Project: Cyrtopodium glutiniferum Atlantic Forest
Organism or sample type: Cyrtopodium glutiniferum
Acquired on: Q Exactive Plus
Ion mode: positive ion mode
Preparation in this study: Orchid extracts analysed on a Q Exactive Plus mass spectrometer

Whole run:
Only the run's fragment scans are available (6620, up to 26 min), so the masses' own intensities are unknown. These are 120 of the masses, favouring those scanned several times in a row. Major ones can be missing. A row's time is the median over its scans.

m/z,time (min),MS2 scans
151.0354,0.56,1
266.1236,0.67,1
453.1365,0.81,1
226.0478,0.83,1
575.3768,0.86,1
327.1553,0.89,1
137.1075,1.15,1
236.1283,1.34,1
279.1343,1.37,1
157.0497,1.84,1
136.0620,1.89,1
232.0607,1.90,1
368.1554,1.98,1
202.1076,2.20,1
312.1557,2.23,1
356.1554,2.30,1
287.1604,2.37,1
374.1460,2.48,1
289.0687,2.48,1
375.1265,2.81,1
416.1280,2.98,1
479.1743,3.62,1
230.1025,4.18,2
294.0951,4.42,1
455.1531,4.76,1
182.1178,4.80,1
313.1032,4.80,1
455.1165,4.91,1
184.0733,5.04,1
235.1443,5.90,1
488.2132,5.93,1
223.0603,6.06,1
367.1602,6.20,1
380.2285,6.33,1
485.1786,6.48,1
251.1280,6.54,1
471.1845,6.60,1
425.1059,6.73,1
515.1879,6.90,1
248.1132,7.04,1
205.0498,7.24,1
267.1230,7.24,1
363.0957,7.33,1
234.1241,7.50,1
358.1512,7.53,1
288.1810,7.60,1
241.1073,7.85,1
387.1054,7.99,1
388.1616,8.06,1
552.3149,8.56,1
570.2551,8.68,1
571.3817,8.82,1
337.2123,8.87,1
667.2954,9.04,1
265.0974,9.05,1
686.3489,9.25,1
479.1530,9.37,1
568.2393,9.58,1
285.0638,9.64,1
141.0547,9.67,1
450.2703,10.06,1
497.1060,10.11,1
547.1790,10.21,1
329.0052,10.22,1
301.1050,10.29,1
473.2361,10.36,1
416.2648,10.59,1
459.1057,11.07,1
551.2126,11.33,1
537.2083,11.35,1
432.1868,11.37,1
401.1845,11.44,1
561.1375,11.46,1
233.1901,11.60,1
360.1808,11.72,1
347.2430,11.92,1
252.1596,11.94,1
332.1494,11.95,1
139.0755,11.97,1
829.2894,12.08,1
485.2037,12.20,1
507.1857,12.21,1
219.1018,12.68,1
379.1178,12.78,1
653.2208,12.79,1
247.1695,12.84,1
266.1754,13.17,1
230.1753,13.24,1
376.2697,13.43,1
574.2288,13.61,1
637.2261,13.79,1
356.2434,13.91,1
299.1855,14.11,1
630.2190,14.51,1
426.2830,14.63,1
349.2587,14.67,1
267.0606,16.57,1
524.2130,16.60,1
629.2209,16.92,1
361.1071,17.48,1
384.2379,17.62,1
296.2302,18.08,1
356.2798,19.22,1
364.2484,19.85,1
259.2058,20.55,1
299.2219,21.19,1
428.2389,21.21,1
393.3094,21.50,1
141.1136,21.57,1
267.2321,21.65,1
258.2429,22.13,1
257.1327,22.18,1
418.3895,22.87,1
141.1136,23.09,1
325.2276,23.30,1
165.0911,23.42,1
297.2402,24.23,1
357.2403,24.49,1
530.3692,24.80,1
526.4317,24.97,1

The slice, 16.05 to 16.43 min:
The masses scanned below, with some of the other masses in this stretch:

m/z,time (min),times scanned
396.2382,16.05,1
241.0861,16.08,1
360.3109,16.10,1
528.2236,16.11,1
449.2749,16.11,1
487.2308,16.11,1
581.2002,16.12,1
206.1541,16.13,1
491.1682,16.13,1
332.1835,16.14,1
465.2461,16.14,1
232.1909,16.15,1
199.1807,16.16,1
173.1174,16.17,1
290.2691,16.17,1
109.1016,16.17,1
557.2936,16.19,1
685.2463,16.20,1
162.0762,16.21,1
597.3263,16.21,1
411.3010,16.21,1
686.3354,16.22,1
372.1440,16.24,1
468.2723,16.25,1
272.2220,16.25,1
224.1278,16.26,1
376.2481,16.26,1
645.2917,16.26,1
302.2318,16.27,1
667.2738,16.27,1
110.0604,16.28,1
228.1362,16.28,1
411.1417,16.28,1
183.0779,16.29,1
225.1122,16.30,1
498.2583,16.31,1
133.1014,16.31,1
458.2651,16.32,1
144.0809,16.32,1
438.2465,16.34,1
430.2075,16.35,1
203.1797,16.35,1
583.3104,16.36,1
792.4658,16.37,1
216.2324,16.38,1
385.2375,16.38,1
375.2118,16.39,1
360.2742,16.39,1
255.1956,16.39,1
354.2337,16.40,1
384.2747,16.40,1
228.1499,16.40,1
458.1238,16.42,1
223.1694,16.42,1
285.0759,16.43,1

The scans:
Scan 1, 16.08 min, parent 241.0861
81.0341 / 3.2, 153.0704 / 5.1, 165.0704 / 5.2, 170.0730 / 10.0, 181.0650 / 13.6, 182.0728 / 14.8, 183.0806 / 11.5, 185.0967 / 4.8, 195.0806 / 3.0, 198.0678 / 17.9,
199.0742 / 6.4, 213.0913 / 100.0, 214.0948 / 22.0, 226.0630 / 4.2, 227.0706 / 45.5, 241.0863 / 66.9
Composition C15H13O3+; not identified further.
Fragment ions:
- 153.0704: C12H9+
- 165.0704: C13H9+
- 181.0650: C13H9O+
- 182.0728: C13H10O+•
- 183.0806: C13H11O+
- 185.0967: C13H13O+
- 198.0678: C13H10O2+•
- 213.0913: C14H13O2+
- 227.0706: C14H11O3+
- 241.0863: C15H13O3+ precursor

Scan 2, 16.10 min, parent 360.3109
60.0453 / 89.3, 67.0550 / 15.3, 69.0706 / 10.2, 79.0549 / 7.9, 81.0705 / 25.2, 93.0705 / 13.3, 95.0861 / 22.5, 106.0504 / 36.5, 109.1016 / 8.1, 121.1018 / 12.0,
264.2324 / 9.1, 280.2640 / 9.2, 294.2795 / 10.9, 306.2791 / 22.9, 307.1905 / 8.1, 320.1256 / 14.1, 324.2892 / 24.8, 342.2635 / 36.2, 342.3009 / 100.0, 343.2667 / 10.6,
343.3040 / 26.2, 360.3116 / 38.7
Ion C20H42NO4+, likely [M+H]+ of C20H41NO4; structure open.
Fragment ions:
- 60.0453: C2H6NO+
- 67.0550: C5H7+
- 69.0706: C5H9+
- 79.0549: C6H7+
- 81.0705: C6H9+
- 93.0705: C7H9+
- 95.0861: C7H11+
- 106.0504: C3H8NO3+
- 109.1016: C8H13+
- 121.1018: C9H13+
- 264.2324: C17H30NO+
- 280.2640: C18H34NO+
- 294.2795: C19H36NO+
- 342.3009: C20H40NO3+
- 360.3116: C20H42NO4+ precursor

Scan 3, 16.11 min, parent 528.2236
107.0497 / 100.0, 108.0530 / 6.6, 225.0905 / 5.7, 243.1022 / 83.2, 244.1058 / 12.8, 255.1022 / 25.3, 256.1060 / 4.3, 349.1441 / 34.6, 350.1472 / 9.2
Ion C28H34NO9+, likely [M+NH4]+ of C28H30O9; structure open.
Fragment ions:
- 107.0497: C7H7O+
- 243.1022: C15H15O3+
- 255.1022: C16H15O3+
- 349.1441: C22H21O4+

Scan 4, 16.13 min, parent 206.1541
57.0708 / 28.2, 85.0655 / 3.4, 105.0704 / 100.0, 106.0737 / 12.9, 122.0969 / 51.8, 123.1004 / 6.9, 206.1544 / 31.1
Ion C13H20NO+, likely [M+H]+ of C13H19NO; structure open. Likely class: Fatty Acyls.
Chance of each structure for C13H19NO [M+H]+:
- N-(2-phenylethyl)pentanamide, CCCCC(=O)NCCc1ccccc1 19%
- 3-methyl-n-(2-phenylethyl)butanamide, CC(C)CC(=O)NCCc1ccccc1 19%
- 2-Methylbutyric acid 2-phenylethylamide, CCC(C)C(=O)NCCc1ccccc1 3%
- something else 59%
Fragment ions:
- 57.0708: C4H9+
- 105.0704: C8H9+
- 122.0969: C8H12N+
- 206.1544: C13H20NO+ precursor

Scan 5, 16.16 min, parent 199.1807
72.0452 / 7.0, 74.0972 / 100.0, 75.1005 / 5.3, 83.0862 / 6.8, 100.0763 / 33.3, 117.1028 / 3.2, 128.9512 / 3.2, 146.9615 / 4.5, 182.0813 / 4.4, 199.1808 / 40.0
Ion C11H23N2O+, likely [M+H]+ of C11H22N2O; structure open. Likely class: Organic carbonic acids and derivatives.
Chance of each structure for C11H22N2O [M+H]+:
- 3-cyclohexyl-1,1-diethylurea, CCN(CC)C(=O)NC1CCCCC1 17%
- 3-(cyclopentylmethyl)-1,1-diethylurea, CCN(CC)C(=O)NCC1CCCC1 5%
- something else 78%
Fragment ions:
- 72.0452: C3H6NO+
- 74.0972: C4H12N+
- 83.0862: C6H11+
- 100.0763: C5H10NO+
- 199.1808: C11H23N2O+ precursor

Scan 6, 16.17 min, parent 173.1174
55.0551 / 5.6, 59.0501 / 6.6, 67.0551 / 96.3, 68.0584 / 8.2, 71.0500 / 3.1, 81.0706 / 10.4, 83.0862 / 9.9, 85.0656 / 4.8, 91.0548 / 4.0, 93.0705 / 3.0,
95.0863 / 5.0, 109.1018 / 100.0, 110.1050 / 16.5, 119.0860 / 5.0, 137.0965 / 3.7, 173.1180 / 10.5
Ion C9H17O3+, likely [M+H]+ of C9H16O3; structure open.
Chance of each structure for C9H16O3 [M+H]+:
- FA 9:1+1O, O=CCCCCCCCC(=O)O 14%
- something else 86%
Fragment ions:
- 55.0551: C4H7+
- 59.0501: C3H7O+
- 67.0551: C5H7+
- 81.0706: C6H9+
- 83.0862: C6H11+
- 85.0656: C5H9O+
- 95.0863: C7H11+
- 109.1018: C8H13+
- 119.0860: C9H11+
- 173.1180: C9H17O3+ precursor

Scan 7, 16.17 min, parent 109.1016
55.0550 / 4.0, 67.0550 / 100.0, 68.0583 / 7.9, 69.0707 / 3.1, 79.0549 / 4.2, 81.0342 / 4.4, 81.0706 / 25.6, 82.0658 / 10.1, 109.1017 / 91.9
Composition C8H13+; not identified further.
Fragment ions:
- 55.0550: C4H7+
- 67.0550: C5H7+
- 79.0549: C6H7+
- 81.0706: C6H9+
- 109.1017: C8H13+ precursor

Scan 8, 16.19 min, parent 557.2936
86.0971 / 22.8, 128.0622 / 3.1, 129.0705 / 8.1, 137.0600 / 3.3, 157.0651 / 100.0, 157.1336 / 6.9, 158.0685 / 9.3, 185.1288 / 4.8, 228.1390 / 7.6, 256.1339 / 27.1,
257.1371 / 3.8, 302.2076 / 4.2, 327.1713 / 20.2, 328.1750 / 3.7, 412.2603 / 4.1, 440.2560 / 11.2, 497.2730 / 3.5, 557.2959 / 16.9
Small ions: 157.0651 C11H9O+, 129.0705 C10H9+, 86.0971 C5H12N+. Commonly read as 86.0971 (leucine or isoleucine immonium), though other structures fit.

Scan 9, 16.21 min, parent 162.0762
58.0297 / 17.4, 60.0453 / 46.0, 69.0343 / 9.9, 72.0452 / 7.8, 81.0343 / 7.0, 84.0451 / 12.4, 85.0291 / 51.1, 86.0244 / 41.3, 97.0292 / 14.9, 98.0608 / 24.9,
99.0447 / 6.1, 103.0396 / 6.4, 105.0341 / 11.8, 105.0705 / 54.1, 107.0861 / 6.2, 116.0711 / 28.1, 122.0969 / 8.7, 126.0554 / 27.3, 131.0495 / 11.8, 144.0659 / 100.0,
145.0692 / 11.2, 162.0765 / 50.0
Composition C6H12NO4+; not identified further.
Chance of each structure:
- 2-amino-3,4,5,6-tetrahydroxyhexanal, NC(C=O)C(O)C(O)C(O)CO as [M+H-H2O]+ 11%
- Glucosamine, NC1C(O)OC(CO)C(O)C1O as [M+H-H2O]+ 5%
- 3-amino-2,3-dideoxy-scyllo-inosose, NC1CC(=O)C(O)C(O)C1O as [M+H]+ 3%
- something else 81%
Fragment ions:
- 58.0297: C2H4NO+
- 60.0453: C2H6NO+
- 69.0343: C4H5O+
- 72.0452: C3H6NO+
- 81.0343: C5H5O+
- 84.0451: C4H6NO+
- 85.0291: C4H5O2+
- 86.0244: C3H4NO2+
- 97.0292: C5H5O2+
- 98.0608: C5H8NO+
- 99.0447: C5H7O2+
- 103.0396: C4H7O3+
- 116.0711: C5H10NO2+
- 126.0554: C6H8NO2+
- 144.0659: C6H10NO3+
- 162.0765: C6H12NO4+ precursor

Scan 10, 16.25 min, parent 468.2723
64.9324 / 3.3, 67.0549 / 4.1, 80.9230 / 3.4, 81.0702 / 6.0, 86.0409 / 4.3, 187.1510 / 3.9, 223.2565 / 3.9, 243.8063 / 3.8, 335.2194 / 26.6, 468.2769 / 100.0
Small ions: 81.0702 C6H9+, 67.0549 C5H7+.

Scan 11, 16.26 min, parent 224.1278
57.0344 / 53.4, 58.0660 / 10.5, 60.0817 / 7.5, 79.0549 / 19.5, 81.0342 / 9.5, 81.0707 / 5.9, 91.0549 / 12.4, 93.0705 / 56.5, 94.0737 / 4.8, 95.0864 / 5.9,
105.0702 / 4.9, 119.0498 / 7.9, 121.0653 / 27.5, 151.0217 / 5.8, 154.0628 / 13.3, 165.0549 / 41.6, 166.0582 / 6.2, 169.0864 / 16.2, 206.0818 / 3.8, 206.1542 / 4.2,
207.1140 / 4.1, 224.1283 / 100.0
Composition C12H18NO3+; not identified further. A better scan would help confirm this.
Fragment ions:
- 57.0344: C3H5O+
- 79.0549: C6H7+
- 81.0342: C5H5O+
- 81.0707: C6H9+
- 91.0549: C7H7+
- 93.0705: C7H9+
- 95.0864: C7H11+
- 105.0702: C8H9+
- 119.0498: C8H7O+
- 121.0653: C8H9O+
- 154.0628: C8H10O3+•
- 165.0549: C9H9O3+
- 169.0864: C9H13O3+
- 224.1283: C12H18NO3+ precursor

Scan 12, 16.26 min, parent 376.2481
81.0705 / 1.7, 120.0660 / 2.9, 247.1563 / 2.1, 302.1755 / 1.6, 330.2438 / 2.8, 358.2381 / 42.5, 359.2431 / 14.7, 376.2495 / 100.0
Composition C22H34NO4+; not identified further.

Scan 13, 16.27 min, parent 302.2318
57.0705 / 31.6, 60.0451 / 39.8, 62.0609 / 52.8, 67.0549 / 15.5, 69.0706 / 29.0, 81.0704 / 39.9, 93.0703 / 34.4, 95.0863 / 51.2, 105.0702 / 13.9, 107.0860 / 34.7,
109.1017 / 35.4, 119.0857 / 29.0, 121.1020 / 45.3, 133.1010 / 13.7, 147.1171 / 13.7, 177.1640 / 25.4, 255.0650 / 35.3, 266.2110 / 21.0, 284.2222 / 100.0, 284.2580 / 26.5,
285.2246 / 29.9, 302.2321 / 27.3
Precursor loses H2O to 284.2222, 2 H2O to 266.2110. Small ions: 109.1017 C8H13+, 95.0863 C7H11+, 93.0703 C7H9+, 81.0704 C6H9+, 69.0706 C5H9+, 67.0549 C5H7+, 57.0705 C4H9+.

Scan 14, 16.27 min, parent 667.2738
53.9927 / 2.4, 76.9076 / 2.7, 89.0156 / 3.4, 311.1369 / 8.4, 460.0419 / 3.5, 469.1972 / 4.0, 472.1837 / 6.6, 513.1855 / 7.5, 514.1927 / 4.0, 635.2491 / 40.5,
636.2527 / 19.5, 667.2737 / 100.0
Ion C35H40N4NaO8+, likely [M+Na]+ of C35H40N4O8; structure open. Likely class: Tetrapyrroles and derivatives.
Fragment ions:
- 311.1369: C13H19N4O5+
- 469.1972: C23H30N2NaO7+
- 472.1837: C22H29N2NaO8+•
- 635.2491: C34H36N4NaO7+
- 667.2737: C35H40N4NaO8+ precursor

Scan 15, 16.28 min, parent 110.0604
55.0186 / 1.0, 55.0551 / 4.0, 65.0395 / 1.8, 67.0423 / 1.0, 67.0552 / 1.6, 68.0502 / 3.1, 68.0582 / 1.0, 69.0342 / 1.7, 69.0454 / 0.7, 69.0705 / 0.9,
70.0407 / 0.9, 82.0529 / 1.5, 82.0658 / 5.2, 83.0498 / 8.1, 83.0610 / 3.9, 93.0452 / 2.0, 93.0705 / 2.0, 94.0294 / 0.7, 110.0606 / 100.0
Composition C6H8NO+; not identified further.
Fragment ions:
- 55.0186: C3H3O+
- 55.0551: C4H7+
- 65.0395: C5H5+
- 67.0552: C5H7+
- 68.0502: C4H6N+
- 69.0342: C4H5O+
- 82.0658: C5H8N+
- 83.0498: C5H7O+
- 94.0294: C5H4NO+
- 110.0606: C6H8NO+ precursor

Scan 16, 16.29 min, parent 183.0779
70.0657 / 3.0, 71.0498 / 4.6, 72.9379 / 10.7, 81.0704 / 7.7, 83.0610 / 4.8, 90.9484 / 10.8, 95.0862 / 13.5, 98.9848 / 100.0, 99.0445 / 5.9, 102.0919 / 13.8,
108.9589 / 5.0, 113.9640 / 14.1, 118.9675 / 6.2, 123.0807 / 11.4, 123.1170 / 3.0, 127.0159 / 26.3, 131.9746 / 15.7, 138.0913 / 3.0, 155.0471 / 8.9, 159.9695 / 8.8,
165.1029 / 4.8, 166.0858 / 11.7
[M+H]+ of C6H15O4P; a weak lead is Triethyl phosphate, CCOP(=O)(OCC)OCC or something close to it.
Chance of each structure for C6H15O4P [M+H]+:
- Triethyl phosphate, CCOP(=O)(OCC)OCC 17%
- something else 83%
Fragment ions:
- 71.0498: C4H7O+
- 81.0704: C6H9+
- 98.9848: H4O4P+
- 127.0159: C2H8O4P+
- 155.0471: C4H12O4P+

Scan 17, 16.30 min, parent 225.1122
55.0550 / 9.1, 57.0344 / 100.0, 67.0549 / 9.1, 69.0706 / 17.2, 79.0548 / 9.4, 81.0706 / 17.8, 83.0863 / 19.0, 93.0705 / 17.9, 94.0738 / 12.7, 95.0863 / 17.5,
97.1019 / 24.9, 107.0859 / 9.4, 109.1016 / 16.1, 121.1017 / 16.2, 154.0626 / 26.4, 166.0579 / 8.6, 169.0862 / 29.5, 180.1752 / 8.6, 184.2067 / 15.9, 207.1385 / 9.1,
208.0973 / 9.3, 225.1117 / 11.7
Ion C12H17O4+, likely [M+H]+ of C12H16O4; structure open.
Fragment ions:
- 55.0550: C4H7+
- 57.0344: C3H5O+
- 67.0549: C5H7+
- 69.0706: C5H9+
- 79.0548: C6H7+
- 81.0706: C6H9+
- 83.0863: C6H11+
- 93.0705: C7H9+
- 95.0863: C7H11+
- 97.1019: C7H13+
- 107.0859: C8H11+
- 109.1016: C8H13+
- 121.1017: C9H13+
- 154.0626: C8H10O3+•
- 169.0862: C9H13O3+
- 225.1117: C12H17O4+ precursor

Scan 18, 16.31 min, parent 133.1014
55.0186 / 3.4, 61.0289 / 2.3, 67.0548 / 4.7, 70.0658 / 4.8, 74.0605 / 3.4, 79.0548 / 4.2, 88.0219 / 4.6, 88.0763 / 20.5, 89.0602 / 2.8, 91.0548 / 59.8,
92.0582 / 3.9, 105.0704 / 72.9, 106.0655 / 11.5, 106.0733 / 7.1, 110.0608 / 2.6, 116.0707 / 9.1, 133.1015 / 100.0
Composition C10H13+; not identified further.
Fragment ions:
- 67.0548: C5H7+
- 79.0548: C6H7+
- 91.0548: C7H7+
- 105.0704: C8H9+
- 133.1015: C10H13+ precursor

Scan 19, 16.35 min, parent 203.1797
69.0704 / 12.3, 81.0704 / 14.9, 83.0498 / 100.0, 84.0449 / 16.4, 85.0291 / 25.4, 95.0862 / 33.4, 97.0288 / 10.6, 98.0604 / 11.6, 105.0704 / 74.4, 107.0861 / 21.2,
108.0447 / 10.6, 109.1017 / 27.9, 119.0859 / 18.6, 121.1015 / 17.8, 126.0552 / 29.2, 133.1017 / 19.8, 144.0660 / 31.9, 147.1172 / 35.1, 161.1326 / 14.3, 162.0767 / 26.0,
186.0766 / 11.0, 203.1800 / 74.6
Composition C15H23+; not identified further.
Fragment ions:
- 69.0704: C5H9+
- 81.0704: C6H9+
- 95.0862: C7H11+
- 105.0704: C8H9+
- 107.0861: C8H11+
- 109.1017: C8H13+
- 119.0859: C9H11+
- 121.1015: C9H13+
- 133.1017: C10H13+
- 147.1172: C11H15+
- 161.1326: C12H17+
- 203.1800: C15H23+ precursor

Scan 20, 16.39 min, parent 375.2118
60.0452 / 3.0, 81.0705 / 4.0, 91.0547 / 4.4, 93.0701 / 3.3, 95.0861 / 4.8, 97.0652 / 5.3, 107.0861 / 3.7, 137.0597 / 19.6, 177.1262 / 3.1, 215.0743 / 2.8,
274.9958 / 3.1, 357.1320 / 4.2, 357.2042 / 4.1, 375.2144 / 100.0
Small ions: 107.0861 C8H11+, 97.0652 C6H9O+, 95.0861 C7H11+, 93.0701 C7H9+, 91.0547 C7H7+, 81.0705 C6H9+. Commonly read as 91.0547 (benzyl or tropylium), though other structures fit.

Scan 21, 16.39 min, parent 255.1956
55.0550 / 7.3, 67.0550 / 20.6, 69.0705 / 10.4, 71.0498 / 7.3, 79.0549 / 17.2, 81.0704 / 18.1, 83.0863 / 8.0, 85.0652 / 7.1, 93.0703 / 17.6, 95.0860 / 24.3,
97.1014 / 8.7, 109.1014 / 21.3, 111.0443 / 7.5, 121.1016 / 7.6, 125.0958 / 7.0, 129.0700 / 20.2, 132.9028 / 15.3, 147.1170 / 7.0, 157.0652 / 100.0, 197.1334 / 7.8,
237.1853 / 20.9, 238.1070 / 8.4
Composition C15H27O3+; not identified further.
Fragment ions:
- 55.0550: C4H7+
- 67.0550: C5H7+
- 69.0705: C5H9+
- 71.0498: C4H7O+
- 79.0549: C6H7+
- 81.0704: C6H9+
- 83.0863: C6H11+
- 85.0652: C5H9O+
- 93.0703: C7H9+
- 95.0860: C7H11+
- 97.1014: C7H13+
- 109.1014: C8H13+
- 111.0443: C6H7O2+
- 121.1016: C9H13+
- 125.0958: C8H13O+
- 129.0700: C10H9+
- 237.1853: C15H25O2+

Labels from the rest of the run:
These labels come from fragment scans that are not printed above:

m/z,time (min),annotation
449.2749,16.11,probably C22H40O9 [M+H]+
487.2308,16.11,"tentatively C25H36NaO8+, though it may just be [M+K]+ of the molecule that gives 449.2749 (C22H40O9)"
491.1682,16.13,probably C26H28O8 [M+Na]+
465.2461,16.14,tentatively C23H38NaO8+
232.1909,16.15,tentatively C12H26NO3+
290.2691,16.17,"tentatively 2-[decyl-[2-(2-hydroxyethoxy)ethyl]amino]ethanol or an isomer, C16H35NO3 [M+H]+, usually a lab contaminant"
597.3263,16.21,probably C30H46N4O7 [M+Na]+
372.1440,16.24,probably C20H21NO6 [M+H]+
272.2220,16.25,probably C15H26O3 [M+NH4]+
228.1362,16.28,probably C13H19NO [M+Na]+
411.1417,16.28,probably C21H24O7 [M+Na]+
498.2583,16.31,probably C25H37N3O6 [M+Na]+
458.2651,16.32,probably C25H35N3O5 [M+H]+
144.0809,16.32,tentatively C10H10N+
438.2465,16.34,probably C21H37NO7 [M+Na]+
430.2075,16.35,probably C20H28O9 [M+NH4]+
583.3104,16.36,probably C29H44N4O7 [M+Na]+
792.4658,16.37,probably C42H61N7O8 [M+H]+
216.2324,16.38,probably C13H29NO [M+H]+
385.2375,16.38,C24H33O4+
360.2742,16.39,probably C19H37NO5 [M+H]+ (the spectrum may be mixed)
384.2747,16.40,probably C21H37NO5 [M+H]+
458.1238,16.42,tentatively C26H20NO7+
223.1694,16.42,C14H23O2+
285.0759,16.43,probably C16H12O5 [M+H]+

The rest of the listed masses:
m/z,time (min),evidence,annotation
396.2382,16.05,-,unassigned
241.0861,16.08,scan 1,C15H13O3+
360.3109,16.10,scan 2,probably C20H41NO4 [M+H]+
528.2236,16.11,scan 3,probably C28H30O9 [M+NH4]+
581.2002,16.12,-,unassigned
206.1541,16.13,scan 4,probably C13H19NO [M+H]+
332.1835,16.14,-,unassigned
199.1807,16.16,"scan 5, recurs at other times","probably C11H22N2O [M+H]+ (perhaps background, or a peak's tail)"
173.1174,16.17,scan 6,probably C9H16O3 [M+H]+
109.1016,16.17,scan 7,C8H13+
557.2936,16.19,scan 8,unassigned
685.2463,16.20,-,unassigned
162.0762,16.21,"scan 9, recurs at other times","C6H12NO4+ (perhaps background, or a peak's tail)"
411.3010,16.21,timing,probably [2M+H]+ of the molecule that gives 228.1362 (C13H19NO)
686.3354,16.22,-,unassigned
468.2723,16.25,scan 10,unassigned
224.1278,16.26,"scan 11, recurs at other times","probably C12H18NO3+ (perhaps background, or a peak's tail)"
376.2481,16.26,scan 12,probably C22H34NO4+
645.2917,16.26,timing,probably [M+H]+ of the molecule that gives 667.2738 (C35H40N4O8)
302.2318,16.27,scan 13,unassigned
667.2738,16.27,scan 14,probably C35H40N4O8 [M+Na]+
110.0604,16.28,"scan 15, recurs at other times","C6H8NO+ (perhaps background, or a peak's tail)"
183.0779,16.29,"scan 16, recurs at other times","tentatively Triethyl phosphate or an isomer, C6H15O4P [M+H]+, usually a lab contaminant (perhaps background, or a peak's tail)"
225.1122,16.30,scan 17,probably C12H16O4 [M+H]+
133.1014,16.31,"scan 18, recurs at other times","C10H13+ (perhaps background, or a peak's tail)"
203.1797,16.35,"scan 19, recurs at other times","C15H23+ (perhaps background, or a peak's tail)"
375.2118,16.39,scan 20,unassigned
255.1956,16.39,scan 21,C15H27O3+
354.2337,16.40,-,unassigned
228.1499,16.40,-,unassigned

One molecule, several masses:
- At 16.27 min, 2 masses probably come from one molecule, C35H40N4O8: 667.2738 [M+Na]+ and 645.2917 [M+H]+.
- At 16.28 min, 2 masses probably come from one molecule, C13H19NO: 228.1362 [M+Na]+ and 411.3010 [2M+H]+.